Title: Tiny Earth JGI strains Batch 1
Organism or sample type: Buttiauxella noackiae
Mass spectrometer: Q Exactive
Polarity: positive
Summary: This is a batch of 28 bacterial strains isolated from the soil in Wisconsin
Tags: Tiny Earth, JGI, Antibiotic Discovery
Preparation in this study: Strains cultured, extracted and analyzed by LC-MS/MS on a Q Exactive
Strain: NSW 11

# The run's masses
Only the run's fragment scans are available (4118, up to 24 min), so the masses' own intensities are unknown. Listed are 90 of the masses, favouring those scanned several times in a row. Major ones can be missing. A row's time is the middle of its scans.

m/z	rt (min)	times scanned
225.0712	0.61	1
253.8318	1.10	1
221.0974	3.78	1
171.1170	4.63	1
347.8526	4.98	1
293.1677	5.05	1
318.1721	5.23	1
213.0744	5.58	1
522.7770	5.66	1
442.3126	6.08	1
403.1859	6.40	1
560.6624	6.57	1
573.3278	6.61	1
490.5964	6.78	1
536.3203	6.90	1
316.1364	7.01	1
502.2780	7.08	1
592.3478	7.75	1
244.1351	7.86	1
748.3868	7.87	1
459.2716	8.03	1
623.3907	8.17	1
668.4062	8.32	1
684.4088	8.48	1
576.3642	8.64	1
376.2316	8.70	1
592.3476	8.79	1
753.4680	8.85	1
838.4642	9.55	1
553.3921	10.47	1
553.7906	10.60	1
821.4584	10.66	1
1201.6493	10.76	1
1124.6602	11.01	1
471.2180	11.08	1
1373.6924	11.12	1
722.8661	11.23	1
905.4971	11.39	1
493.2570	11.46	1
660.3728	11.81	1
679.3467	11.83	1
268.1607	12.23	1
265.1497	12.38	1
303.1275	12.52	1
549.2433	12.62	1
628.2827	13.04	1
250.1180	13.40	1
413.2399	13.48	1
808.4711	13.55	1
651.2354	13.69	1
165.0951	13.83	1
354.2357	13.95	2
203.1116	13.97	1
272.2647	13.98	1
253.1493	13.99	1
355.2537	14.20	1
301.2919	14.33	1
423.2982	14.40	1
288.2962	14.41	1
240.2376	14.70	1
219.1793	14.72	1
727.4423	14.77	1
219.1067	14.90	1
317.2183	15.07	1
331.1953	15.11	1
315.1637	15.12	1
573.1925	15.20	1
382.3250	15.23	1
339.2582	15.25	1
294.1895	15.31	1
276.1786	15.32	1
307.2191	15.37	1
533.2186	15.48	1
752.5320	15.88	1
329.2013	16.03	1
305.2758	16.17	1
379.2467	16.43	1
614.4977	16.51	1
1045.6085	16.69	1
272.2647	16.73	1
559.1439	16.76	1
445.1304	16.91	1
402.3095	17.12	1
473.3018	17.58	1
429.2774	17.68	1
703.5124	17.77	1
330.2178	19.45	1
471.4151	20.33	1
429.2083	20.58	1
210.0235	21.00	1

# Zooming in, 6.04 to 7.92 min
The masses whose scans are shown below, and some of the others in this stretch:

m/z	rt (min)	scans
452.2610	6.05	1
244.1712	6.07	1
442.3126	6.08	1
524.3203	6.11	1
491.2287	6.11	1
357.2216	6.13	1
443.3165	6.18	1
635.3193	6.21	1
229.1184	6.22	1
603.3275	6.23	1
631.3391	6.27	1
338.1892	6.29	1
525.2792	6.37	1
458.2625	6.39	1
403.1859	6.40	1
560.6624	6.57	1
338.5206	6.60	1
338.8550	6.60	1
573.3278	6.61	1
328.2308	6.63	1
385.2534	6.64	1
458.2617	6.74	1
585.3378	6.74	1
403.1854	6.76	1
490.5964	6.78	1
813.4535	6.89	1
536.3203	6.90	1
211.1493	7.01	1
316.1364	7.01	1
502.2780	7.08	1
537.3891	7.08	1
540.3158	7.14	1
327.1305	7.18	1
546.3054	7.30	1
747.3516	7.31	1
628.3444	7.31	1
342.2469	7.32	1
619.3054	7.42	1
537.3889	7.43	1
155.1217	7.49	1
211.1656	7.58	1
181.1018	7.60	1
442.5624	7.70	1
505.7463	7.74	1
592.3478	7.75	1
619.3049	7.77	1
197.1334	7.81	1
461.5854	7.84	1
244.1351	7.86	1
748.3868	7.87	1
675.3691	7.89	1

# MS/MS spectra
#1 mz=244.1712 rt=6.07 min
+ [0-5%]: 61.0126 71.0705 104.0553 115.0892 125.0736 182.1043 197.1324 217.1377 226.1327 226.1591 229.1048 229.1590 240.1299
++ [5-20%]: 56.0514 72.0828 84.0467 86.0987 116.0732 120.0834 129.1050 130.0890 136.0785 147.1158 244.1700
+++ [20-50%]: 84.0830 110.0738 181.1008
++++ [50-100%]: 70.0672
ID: Ion formula probably C16H22NO+. Possibly formed in the source. Some main peaks are unassigned, so the spectrum may be mixed.

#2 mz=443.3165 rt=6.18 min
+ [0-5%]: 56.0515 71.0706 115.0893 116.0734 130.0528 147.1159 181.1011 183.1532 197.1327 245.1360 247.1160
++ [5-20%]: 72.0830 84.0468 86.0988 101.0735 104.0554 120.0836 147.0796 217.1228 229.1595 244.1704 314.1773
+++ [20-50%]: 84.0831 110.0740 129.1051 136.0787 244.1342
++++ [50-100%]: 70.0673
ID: Ion formula probably C28H43O4+. This spectrum alone may not be enough to confirm it. Some main peaks are unassigned, so the spectrum may be mixed.

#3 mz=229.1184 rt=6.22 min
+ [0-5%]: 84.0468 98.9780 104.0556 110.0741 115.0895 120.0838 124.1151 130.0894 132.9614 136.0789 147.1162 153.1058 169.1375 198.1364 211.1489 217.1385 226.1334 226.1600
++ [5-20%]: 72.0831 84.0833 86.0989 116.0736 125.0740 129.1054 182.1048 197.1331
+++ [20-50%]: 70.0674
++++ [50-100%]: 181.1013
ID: Ion formula probably C10H17N2O4+. Possibly formed in the source. Some main peaks are unassigned, so the spectrum may be mixed.

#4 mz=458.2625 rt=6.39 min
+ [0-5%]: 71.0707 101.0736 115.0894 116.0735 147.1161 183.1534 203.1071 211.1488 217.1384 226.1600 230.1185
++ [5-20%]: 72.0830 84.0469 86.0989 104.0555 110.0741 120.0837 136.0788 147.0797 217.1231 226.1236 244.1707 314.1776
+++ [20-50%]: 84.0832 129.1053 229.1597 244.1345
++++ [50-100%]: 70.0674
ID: Ion formula C20H36N5O7+; adduct and structure open. Another ion of the same compound would help confirm this. Some main peaks are unassigned, so the spectrum may be mixed.

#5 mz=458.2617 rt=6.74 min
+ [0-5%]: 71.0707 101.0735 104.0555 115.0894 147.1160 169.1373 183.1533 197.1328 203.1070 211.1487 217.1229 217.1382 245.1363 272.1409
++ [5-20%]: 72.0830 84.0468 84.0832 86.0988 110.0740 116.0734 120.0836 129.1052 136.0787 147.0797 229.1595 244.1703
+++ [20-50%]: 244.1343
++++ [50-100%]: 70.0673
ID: Ion formula C20H36N5O7+; adduct and structure open. Another ion of the same compound would help confirm this. Some main peaks are unassigned, so the spectrum may be mixed.

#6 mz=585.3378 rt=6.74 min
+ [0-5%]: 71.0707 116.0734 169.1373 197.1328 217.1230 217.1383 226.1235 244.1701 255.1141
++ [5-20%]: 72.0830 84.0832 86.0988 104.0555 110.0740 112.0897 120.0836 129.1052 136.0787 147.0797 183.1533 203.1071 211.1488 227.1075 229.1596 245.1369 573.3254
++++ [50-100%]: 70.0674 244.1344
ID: Ion formula probably C25H45N8O8+. This spectrum alone may not be enough to confirm it. Some main peaks are unassigned, so the spectrum may be mixed.

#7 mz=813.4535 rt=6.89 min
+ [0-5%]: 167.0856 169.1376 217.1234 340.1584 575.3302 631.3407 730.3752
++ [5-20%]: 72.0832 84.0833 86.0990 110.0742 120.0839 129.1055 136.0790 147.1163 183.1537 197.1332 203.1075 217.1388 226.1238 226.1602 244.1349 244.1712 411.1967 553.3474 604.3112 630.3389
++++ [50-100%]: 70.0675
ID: Ion formula probably C36H62N9O12+. The selected precursor is its M+1 isotope peak.

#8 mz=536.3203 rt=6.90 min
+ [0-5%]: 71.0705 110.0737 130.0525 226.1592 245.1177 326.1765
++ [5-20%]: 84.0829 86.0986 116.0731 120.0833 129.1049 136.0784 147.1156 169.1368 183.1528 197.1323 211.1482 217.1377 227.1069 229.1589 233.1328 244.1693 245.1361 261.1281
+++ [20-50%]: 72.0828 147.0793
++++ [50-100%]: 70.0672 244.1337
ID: Ion formula probably C25H42N7O6+. This spectrum alone may not be enough to confirm it. Some main peaks are unassigned, so the spectrum may be mixed.

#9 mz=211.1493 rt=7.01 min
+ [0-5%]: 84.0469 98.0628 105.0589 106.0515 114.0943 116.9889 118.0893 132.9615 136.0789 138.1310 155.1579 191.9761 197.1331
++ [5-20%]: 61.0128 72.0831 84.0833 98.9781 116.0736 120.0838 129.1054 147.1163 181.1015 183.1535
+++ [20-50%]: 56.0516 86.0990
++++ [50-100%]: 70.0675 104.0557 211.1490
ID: Ion formula probably C16H19+. Possibly formed in the source. Some main peaks are unassigned, so the spectrum may be mixed.

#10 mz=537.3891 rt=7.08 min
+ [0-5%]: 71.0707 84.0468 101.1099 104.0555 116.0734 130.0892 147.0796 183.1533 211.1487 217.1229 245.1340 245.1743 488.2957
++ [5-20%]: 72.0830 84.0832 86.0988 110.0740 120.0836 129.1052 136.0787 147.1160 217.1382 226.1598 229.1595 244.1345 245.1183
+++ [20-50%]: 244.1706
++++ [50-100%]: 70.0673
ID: Ion formula probably C30H53N2O6+. This spectrum alone may not be enough to confirm it. Some main peaks are unassigned, so the spectrum may be mixed.

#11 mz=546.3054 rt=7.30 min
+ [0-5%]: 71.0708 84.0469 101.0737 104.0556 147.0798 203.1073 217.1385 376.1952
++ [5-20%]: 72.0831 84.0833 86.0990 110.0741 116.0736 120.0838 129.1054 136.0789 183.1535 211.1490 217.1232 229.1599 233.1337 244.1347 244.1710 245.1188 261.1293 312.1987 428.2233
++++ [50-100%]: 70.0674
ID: Ion formula probably C30H44NO8+. This spectrum alone may not be enough to confirm it. Some main peaks are unassigned, so the spectrum may be mixed.

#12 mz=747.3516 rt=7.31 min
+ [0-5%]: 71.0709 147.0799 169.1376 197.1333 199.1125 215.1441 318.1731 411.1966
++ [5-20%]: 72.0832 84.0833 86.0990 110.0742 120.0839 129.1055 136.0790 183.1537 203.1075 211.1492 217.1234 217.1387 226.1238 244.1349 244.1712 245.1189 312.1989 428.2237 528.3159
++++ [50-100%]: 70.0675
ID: Ion formula probably C34H51N8O9S+. Another ion of the same compound would help confirm this. Some main peaks are unassigned, so the spectrum may be mixed.

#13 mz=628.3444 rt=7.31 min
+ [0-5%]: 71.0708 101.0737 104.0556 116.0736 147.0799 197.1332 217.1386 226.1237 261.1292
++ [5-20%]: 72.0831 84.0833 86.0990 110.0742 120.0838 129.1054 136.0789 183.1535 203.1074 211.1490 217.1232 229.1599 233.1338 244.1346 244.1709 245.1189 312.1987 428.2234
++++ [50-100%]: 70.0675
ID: Ion formula probably C31H46N7O7+. This spectrum alone may not be enough to confirm it. Some main peaks are unassigned, so the spectrum may be mixed.

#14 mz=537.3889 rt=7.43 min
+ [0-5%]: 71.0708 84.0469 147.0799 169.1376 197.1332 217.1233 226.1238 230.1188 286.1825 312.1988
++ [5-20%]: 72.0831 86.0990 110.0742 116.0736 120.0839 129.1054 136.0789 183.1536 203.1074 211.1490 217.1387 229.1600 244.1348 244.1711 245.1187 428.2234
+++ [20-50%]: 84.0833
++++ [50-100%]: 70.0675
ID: Ion formula probably C30H53N2O6+. This spectrum alone may not be enough to confirm it. Some main peaks are unassigned, so the spectrum may be mixed.

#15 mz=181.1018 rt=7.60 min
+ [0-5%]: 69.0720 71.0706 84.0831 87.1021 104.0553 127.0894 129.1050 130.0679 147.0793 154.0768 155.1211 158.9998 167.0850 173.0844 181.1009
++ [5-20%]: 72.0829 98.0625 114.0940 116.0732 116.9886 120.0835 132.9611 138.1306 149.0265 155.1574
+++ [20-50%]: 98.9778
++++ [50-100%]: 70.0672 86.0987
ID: Ion formula probably C14H13+. Possibly formed in the source. Some main peaks are unassigned, so the spectrum may be mixed.

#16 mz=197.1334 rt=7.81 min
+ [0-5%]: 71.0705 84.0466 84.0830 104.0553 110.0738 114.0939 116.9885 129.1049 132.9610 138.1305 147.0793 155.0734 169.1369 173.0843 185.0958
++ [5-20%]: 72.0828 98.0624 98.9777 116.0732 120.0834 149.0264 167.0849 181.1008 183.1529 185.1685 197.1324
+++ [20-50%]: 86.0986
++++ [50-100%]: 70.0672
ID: Ion formula probably C15H17+. Possibly formed in the source. Some main peaks are unassigned, so the spectrum may be mixed.

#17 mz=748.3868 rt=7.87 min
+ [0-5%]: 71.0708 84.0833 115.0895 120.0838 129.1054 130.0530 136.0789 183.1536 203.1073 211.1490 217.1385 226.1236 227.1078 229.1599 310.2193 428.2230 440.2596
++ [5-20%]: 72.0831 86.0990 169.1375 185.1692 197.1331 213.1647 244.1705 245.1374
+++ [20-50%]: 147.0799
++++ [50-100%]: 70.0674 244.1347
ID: Ion formula probably C35H54N7O11+. A better scan would help confirm this. Some main peaks are unassigned, so the spectrum may be mixed.

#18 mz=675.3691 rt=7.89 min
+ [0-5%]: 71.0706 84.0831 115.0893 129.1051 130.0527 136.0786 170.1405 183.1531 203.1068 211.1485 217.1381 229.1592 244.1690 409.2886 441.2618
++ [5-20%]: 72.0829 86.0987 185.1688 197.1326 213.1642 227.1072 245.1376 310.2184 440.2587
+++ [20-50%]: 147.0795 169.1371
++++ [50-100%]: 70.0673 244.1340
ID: Ion formula probably C28H51N8O11+. Estimated probability 0.57.
Annotated peaks: m/z 147.0795 C8H9N3+•; m/z 197.1326 C15H17+; m/z 213.1642 C16H21+; m/z 227.1072 C15H15O2+; m/z 244.1340 C15H18NO2+; m/z 310.2184 C21H28NO+

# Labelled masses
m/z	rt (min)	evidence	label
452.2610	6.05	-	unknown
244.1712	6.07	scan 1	tentatively C16H22NO+ (the spectrum may be mixed)
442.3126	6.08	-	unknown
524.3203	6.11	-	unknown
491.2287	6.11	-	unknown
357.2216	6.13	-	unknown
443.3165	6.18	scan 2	tentatively C28H43O4+ (the spectrum may be mixed)
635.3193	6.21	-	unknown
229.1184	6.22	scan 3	tentatively C10H17N2O4+ (the spectrum may be mixed)
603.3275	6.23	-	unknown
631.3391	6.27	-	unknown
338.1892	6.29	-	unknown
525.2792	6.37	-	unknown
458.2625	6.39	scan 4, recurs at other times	probably C20H36N5O7+ (the spectrum may be mixed) (perhaps background, or a peak's tail)
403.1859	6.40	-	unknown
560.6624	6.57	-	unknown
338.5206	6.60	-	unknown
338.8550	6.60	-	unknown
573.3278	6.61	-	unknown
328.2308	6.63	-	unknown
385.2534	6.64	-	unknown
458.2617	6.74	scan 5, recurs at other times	probably C20H36N5O7+ (the spectrum may be mixed) (perhaps background, or a peak's tail)
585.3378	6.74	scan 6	tentatively C25H45N8O8+ (the spectrum may be mixed)
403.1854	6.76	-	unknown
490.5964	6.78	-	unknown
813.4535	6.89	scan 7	perhaps an isotope peak of C36H62N9O12+
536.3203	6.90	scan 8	tentatively C25H42N7O6+ (the spectrum may be mixed)
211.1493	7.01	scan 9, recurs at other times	tentatively C16H19+ (the spectrum may be mixed) (perhaps background, or a peak's tail)
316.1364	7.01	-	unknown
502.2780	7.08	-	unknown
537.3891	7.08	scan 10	tentatively C30H53N2O6+ (the spectrum may be mixed)
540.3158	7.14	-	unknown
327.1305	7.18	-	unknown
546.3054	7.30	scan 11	tentatively C30H44NO8+ (the spectrum may be mixed)
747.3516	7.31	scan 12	tentatively C34H51N8O9S+ (the spectrum may be mixed)
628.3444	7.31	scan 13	tentatively C31H46N7O7+ (the spectrum may be mixed)
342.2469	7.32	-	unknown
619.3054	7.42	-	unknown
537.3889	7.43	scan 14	tentatively C30H53N2O6+ (the spectrum may be mixed)
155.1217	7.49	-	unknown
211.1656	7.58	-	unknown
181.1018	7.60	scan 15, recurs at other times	tentatively C14H13+ (the spectrum may be mixed) (perhaps background, or a peak's tail)
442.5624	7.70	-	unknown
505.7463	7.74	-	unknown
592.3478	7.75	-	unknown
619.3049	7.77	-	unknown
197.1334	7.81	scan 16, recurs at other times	tentatively C15H17+ (the spectrum may be mixed) (perhaps background, or a peak's tail)
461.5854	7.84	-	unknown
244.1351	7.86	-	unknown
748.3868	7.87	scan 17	tentatively C35H54N7O11+ (the spectrum may be mixed)
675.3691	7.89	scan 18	tentatively C28H51N8O11+